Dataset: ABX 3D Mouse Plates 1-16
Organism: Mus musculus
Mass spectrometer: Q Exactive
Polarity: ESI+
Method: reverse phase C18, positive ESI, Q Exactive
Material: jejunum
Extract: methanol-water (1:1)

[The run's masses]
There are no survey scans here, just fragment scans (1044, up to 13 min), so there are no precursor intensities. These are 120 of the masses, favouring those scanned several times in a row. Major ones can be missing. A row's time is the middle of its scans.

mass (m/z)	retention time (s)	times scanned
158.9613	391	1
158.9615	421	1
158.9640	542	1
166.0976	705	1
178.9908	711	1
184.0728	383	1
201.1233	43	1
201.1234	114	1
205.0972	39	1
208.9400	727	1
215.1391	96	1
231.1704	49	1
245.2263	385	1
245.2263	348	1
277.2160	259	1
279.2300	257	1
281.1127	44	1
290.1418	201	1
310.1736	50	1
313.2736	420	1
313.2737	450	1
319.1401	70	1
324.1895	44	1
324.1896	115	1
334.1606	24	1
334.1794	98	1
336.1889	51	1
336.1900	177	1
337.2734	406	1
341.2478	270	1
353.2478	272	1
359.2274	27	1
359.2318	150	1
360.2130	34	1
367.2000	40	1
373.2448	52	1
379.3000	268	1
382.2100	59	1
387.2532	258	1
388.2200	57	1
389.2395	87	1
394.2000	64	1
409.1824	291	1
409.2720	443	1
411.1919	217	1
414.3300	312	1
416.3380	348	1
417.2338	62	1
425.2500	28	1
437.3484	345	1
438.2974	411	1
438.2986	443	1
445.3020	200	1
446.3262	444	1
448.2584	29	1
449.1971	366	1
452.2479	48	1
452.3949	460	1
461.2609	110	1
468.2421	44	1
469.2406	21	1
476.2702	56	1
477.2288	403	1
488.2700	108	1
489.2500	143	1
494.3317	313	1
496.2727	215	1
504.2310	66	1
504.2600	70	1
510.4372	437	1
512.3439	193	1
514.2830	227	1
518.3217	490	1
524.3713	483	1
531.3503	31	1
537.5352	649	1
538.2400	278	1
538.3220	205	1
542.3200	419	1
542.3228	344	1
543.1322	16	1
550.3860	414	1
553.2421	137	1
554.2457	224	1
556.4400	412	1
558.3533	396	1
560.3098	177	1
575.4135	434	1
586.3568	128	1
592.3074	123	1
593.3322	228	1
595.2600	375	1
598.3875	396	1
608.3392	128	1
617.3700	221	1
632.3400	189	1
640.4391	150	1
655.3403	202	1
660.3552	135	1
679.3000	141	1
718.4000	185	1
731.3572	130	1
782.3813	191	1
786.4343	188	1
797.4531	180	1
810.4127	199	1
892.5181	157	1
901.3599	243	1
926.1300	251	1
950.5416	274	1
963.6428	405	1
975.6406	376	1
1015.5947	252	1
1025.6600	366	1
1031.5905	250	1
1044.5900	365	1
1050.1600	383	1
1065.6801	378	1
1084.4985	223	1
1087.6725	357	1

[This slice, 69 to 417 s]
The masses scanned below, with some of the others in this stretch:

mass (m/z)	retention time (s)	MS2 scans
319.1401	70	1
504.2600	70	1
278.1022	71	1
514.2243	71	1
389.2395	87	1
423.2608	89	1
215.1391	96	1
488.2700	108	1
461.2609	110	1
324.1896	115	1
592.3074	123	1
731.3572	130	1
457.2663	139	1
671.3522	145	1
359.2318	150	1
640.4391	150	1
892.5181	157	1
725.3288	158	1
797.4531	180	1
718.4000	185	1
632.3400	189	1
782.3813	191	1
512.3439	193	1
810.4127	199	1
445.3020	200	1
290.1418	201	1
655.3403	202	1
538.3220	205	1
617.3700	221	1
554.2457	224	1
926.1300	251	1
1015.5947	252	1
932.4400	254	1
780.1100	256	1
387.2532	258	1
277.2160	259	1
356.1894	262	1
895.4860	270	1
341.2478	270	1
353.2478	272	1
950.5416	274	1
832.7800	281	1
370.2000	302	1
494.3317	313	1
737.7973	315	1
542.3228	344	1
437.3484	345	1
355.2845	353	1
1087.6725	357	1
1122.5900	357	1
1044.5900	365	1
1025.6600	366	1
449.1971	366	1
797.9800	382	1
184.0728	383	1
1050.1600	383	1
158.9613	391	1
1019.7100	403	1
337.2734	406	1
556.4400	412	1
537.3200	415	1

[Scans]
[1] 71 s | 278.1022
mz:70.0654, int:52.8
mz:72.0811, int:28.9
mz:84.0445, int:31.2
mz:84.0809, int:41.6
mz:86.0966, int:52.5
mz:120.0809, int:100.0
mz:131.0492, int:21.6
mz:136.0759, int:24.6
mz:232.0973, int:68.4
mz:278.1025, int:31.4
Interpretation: The ion is C14H16NO5+. Class: Carboxylic acids and derivatives.
Peaks: 70.0654 C4H8N+ | 72.0811 C4H10N+ | 84.0445 C4H6NO+ (loss of C10H10O4) | 84.0809 C5H10N+ (loss of C9H6O5) | 120.0809 C8H10N+ (loss of C6H6O5) | 131.0492 C9H7O+ (loss of C5H9NO4) | 136.0759 C8H10NO+ (loss of C6H6O4) | 232.0973 C13H14NO3+ (loss of CH2O2) | 278.1025 C14H16NO5+ precursor

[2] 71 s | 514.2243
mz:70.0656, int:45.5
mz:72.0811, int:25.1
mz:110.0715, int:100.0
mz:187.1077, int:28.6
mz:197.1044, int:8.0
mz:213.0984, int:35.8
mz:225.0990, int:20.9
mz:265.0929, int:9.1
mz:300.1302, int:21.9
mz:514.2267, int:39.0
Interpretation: Likely formula C20H31N7O9 ([M+H]+, ion C20H32N7O9+).
Peaks: 70.0656 C4H8N+ | 72.0811 C4H10N+ | 110.0715 C5H8N3+ | 187.1077 C8H15N2O3+ | 213.0984 C8H13N4O3+ | 225.0990 C9H13N4O3+ | 514.2267 C20H32N7O9+ precursor
Candidates for C20H31N7O9 [M+H]+, with the chance of each: CC(C)C(NC(=O)C(N)CC(=O)O)C(=O)NC(CO)C(=O)NC(Cc1cnc[nH]1)C(=O)NCC(=O)O (in silico) 21% | something else 79%

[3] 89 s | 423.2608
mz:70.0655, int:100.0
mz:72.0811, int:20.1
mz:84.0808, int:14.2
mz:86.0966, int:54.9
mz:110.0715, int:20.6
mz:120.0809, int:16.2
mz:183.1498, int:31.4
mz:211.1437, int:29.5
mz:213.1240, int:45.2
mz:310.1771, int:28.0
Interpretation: Likely formula C21H34N4O5 ([M+H]+, ion C21H35N4O5+).
Peaks: 70.0655 C4H8N+ | 72.0811 C4H10N+ | 84.0808 C5H10N+ | 86.0966 C5H12N+ | 110.0715 C5H8N3+ | 120.0809 C8H10N+ | 183.1498 C10H19N2O+ | 211.1437 C11H19N2O2+ | 213.1240 C10H17N2O3+ | 310.1771 C15H24N3O4+ (loss of C6H11NO)
Candidates for C21H34N4O5 [M+H]+, with the chance of each: CC(C)CC(N)C(=O)N1CCCC1C(=O)N1CCCC1C(=O)N1CCCC1C(=O)O (in silico) 12% | CCC(C)C(N)C(=O)N1CCCC1C(=O)N1CCCC1C(=O)N1CCCC1C(=O)O (in silico) 9% | something else 79%

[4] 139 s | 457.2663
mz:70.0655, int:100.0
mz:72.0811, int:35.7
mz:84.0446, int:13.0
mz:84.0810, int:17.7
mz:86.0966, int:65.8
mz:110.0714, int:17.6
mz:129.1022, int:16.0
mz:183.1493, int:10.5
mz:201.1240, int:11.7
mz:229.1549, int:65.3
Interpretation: The ion is C21H37N4O7+.
Peaks: 70.0655 C4H8N+ | 72.0811 C4H10N+ | 84.0446 C4H6NO+ | 84.0810 C5H10N+ | 86.0966 C5H12N+ | 110.0714 C5H8N3+ | 183.1493 C10H19N2O+ | 201.1240 C9H17N2O3+ | 229.1549 C11H21N2O3+

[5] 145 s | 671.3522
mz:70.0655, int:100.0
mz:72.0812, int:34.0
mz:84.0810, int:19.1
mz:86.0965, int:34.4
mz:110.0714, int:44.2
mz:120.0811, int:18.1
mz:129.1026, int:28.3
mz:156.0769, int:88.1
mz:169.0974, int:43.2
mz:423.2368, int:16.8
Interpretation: Likely formula C32H46N8O8 ([M+H]+, ion C32H47N8O8+).
Peaks: 70.0655 C4H8N+ | 72.0812 C4H10N+ | 84.0810 C5H10N+ | 86.0965 C5H12N+ | 110.0714 C5H8N3+ | 120.0811 C8H10N+ | 156.0769 C6H10N3O2+ | 169.0974 C8H13N2O2+
Candidates for C32H46N8O8 [M+H]+, with the chance of each: CC(NC(=O)C1CCCN1C(=O)C(Cc1ccccc1)NC(=O)C(N)C(C)O)C(=O)NC(C(=O)NC(Cc1cnc[nH]1)C(=O)O)C(C)C (in silico) 11% | CC(NC(=O)C1CCCN1C(=O)C(NC(=O)C(N)Cc1ccccc1)C(C)O)C(=O)NC(C(=O)NC(Cc1cnc[nH]1)C(=O)O)C(C)C (in silico) 4% | something else 85%

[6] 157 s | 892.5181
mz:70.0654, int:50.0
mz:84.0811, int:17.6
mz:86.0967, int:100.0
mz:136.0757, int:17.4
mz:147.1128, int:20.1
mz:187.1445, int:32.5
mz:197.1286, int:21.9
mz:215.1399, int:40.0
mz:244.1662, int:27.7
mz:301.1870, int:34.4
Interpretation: Small ions: 147.1128 C6H15N2O2+, 136.0757 C8H10NO+, 86.0967 C5H12N+, 84.0811 C5H10N+, 70.0654 C4H8N+. Commonly read as 136.0757 (tyrosine immonium), 86.0967 (leucine or isoleucine immonium), 84.0811 (lysine or pipecolate immonium), though other structures fit. No confident formula. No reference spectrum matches.

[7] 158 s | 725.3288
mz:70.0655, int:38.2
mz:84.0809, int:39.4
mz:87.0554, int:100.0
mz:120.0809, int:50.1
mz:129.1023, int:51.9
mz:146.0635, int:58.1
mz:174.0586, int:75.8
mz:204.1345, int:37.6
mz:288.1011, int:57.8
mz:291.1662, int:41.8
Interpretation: Likely formula C31H48N8O10S ([M+H]+, ion C31H49N8O10S+).
Peaks: 70.0655 C4H8N+ | 84.0809 C5H10N+ | 87.0554 C3H7N2O+ | 120.0809 C8H10N+ | 146.0635 C6H12NOS+ | 174.0586 C7H12NO2S+ | 204.1345 C8H18N3O3+ | 291.1662 C11H23N4O5+
Candidates for C31H48N8O10S [M+H]+, with the chance of each: CSCCC(NC(C)=O)C(=O)NC(CC(N)=O)C(=O)NC(Cc1ccccc1)C(=O)NC(CO)C(=O)NCC(=O)NC(CCCCN)C(=O)O (in silico) 20% | something else 80%

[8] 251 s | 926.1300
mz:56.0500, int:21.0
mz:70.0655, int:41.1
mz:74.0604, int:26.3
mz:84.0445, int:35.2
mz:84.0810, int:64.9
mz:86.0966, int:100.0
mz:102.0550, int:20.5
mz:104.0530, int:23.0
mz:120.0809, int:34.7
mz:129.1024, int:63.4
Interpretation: Small ions: 120.0809 C8H10N+, 102.0550 C4H8NO2+, 86.0966 C5H12N+, 84.0810 C5H10N+, 84.0445 C4H6NO+, 74.0604 C3H8NO+, 70.0655 C4H8N+, 56.0500 C3H6N+. Commonly read as 120.0809 (phenylalanine immonium), 86.0966 (leucine or isoleucine immonium), 84.0810 (lysine or pipecolate immonium), though other structures fit. No confident formula. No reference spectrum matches.

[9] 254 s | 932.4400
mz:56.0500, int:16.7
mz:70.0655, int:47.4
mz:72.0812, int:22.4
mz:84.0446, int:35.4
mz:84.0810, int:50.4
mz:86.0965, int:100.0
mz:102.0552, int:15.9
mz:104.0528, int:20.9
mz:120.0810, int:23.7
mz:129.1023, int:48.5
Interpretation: Small ions: 120.0810 C8H10N+, 102.0552 C4H8NO2+, 86.0965 C5H12N+, 84.0810 C5H10N+, 84.0446 C4H6NO+, 72.0812 C4H10N+, 70.0655 C4H8N+, 56.0500 C3H6N+. Commonly read as 120.0810 (phenylalanine immonium), 86.0965 (leucine or isoleucine immonium), 84.0810 (lysine or pipecolate immonium), though other structures fit. No confident formula. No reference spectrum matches.

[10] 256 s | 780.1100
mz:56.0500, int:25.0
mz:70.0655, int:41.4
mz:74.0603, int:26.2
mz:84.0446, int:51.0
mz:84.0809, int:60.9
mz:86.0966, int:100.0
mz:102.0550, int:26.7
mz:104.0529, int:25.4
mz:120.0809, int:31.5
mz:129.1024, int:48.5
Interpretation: Small ions: 120.0809 C8H10N+, 102.0550 C4H8NO2+, 86.0966 C5H12N+, 84.0809 C5H10N+, 84.0446 C4H6NO+, 74.0603 C3H8NO+, 70.0655 C4H8N+, 56.0500 C3H6N+. Commonly read as 120.0809 (phenylalanine immonium), 86.0966 (leucine or isoleucine immonium), 84.0809 (lysine or pipecolate immonium), though other structures fit. No confident formula. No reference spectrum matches.

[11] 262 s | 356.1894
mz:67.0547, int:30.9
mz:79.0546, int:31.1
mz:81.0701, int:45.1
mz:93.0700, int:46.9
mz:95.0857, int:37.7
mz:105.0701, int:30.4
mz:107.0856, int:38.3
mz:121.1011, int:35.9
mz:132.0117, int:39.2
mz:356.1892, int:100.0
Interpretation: Best ion formula, uncertain: C18H30NO4S+.
Peaks: 67.0547 C5H7+ | 79.0546 C6H7+ | 81.0701 C6H9+ | 93.0700 C7H9+ | 95.0857 C7H11+ | 105.0701 C8H9+ | 107.0856 C8H11+ | 121.1011 C9H13+ | 132.0117 C4H6NO2S+ | 356.1892 C18H30NO4S+ precursor

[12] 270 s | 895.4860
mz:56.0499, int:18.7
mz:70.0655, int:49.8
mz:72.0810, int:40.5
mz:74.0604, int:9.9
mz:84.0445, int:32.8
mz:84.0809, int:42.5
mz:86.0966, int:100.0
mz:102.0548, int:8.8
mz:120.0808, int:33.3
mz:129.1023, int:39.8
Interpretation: Small ions: 120.0808 C8H10N+, 102.0548 C4H8NO2+, 86.0966 C5H12N+, 84.0809 C5H10N+, 84.0445 C4H6NO+, 74.0604 C3H8NO+, 72.0810 C4H10N+, 70.0655 C4H8N+, 56.0499 C3H6N+. Commonly read as 120.0808 (phenylalanine immonium), 86.0966 (leucine or isoleucine immonium), 84.0809 (lysine or pipecolate immonium), though other structures fit. No confident formula. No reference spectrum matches.

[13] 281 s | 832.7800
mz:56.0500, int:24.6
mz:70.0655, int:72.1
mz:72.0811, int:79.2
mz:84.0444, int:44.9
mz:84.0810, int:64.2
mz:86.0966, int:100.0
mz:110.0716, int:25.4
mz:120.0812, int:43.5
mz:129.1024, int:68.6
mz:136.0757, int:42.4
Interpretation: Small ions: 136.0757 C8H10NO+, 120.0812 C8H10N+, 110.0716 C5H8N3+, 86.0966 C5H12N+, 84.0810 C5H10N+, 84.0444 C4H6NO+, 72.0811 C4H10N+, 70.0655 C4H8N+, 56.0500 C3H6N+. Commonly read as 136.0757 (tyrosine immonium), 120.0812 (phenylalanine immonium), 110.0716 (histidine immonium), though other structures fit. No confident formula. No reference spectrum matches.

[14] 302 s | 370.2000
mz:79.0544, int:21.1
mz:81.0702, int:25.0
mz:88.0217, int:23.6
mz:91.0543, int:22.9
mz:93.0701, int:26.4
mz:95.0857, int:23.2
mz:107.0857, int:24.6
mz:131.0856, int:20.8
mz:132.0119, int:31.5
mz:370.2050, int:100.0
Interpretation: Small ions: 131.0856 C10H11+, 107.0857 C8H11+, 95.0857 C7H11+, 93.0701 C7H9+, 91.0543 C7H7+, 81.0702 C6H9+, 79.0544 C6H7+. Commonly read as 91.0543 (benzyl or tropylium), though other structures fit. No confident formula. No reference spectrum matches.

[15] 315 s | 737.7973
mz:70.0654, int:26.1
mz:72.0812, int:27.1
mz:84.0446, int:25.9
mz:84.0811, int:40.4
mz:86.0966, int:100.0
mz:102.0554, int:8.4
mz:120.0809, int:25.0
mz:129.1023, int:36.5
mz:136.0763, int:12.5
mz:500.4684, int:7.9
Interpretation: Small ions: 136.0763 C8H10NO+, 120.0809 C8H10N+, 102.0554 C4H8NO2+, 86.0966 C5H12N+, 84.0811 C5H10N+, 84.0446 C4H6NO+, 72.0812 C4H10N+, 70.0654 C4H8N+. Commonly read as 120.0809 (phenylalanine immonium), 86.0966 (leucine or isoleucine immonium), 84.0811 (lysine or pipecolate immonium), though other structures fit. Ranked ion formulas (unconfirmed): C47H101N4O+, score 0.18. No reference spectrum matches.

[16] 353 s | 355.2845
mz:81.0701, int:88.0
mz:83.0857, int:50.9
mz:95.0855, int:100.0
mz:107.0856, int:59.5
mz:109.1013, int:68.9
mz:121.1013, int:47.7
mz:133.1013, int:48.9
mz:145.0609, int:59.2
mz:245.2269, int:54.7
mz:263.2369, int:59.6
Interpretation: Level 3: related to MG 18:3, with +H2 (+2.0157 Da). So [M+H]+ of C21H38O4. The scaffold is a hypothesis.
Peaks: 81.0701 C6H9+ | 83.0857 C6H11+ | 95.0855 C7H11+ | 107.0856 C8H11+ | 109.1013 C8H13+ | 121.1013 C9H13+ | 133.1013 C10H13+ | 245.2269 C18H29+ | 263.2369 C18H31O+ (loss of C3H8O3)

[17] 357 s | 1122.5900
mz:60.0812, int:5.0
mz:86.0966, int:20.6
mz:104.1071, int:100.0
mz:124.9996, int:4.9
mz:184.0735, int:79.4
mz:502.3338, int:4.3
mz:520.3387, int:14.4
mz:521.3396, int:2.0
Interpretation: Small ions: 104.1071 C5H14NO+, 86.0966 C5H12N+. Commonly read as 104.1071 (choline), though other structures fit. No confident formula. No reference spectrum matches.

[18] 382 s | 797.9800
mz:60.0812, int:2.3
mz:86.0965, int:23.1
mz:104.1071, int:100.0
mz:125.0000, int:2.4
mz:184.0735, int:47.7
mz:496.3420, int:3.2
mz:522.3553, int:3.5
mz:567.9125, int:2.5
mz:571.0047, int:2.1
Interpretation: Small ions: 104.1071 C5H14NO+, 86.0965 C5H12N+. Commonly read as 104.1071 (choline), though other structures fit. No confident formula. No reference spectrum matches.

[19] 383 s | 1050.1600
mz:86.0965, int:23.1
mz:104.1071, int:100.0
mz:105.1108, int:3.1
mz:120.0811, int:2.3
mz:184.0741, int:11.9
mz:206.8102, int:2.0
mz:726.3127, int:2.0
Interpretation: Small ions: 104.1071 C5H14NO+, 86.0965 C5H12N+. Commonly read as 104.1071 (choline), though other structures fit. No confident formula. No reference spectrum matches.

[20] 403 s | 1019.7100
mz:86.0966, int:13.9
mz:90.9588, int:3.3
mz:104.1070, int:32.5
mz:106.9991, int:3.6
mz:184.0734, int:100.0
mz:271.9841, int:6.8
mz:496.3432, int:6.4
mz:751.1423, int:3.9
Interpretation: Small ions: 104.1070 C5H14NO+, 86.0966 C5H12N+. Commonly read as 104.1070 (choline), though other structures fit. No confident formula. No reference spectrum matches.

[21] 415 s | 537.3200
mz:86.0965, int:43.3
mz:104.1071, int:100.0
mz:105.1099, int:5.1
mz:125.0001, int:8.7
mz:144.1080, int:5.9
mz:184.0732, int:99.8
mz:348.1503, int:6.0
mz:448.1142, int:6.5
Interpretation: Small ions: 104.1071 C5H14NO+, 86.0965 C5H12N+. Commonly read as 104.1071 (choline), though other structures fit. No confident formula. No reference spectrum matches.

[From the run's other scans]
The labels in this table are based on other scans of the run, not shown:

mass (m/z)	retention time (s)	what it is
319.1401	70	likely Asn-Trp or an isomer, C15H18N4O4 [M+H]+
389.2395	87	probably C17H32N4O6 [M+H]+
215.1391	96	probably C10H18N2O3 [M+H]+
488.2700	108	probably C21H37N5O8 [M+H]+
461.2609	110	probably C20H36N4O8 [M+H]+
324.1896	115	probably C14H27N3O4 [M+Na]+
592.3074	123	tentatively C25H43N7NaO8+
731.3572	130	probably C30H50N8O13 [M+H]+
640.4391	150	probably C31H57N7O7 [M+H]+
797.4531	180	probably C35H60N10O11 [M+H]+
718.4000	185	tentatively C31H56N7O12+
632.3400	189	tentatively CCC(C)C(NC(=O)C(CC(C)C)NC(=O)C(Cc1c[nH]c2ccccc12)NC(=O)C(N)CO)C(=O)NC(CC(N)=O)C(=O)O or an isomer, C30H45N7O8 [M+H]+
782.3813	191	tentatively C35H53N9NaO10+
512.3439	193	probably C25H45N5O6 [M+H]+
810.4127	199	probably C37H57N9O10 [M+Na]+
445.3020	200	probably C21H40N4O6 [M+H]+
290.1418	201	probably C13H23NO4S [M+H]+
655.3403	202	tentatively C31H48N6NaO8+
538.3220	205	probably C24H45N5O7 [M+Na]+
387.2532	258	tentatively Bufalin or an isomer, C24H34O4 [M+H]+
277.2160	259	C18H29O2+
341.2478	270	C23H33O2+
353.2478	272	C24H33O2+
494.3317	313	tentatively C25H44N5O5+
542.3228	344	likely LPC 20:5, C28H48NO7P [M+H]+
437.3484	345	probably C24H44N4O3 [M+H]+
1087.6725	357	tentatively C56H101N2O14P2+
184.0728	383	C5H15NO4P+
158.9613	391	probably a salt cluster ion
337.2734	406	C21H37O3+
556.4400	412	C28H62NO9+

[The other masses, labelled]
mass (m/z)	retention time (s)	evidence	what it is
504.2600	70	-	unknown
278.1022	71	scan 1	C14H16NO5+
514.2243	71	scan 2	probably C20H31N7O9 [M+H]+
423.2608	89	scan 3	probably C21H34N4O5 [M+H]+
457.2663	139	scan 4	C21H37N4O7+
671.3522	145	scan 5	probably C32H46N8O8 [M+H]+
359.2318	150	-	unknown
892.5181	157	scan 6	unknown
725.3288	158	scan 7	probably C31H48N8O10S [M+H]+
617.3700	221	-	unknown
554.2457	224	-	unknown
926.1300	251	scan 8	unknown
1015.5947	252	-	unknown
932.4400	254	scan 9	unknown
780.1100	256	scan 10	unknown
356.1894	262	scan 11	tentatively C18H30NO4S+
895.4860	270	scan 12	unknown
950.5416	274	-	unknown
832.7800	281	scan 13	unknown
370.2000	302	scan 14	unknown
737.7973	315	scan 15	unknown
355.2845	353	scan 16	probably C21H38O4 [M+H]+
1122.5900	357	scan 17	unknown
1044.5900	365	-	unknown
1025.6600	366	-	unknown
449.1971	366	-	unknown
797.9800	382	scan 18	unknown
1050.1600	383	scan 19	unknown
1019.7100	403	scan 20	unknown
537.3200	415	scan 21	unknown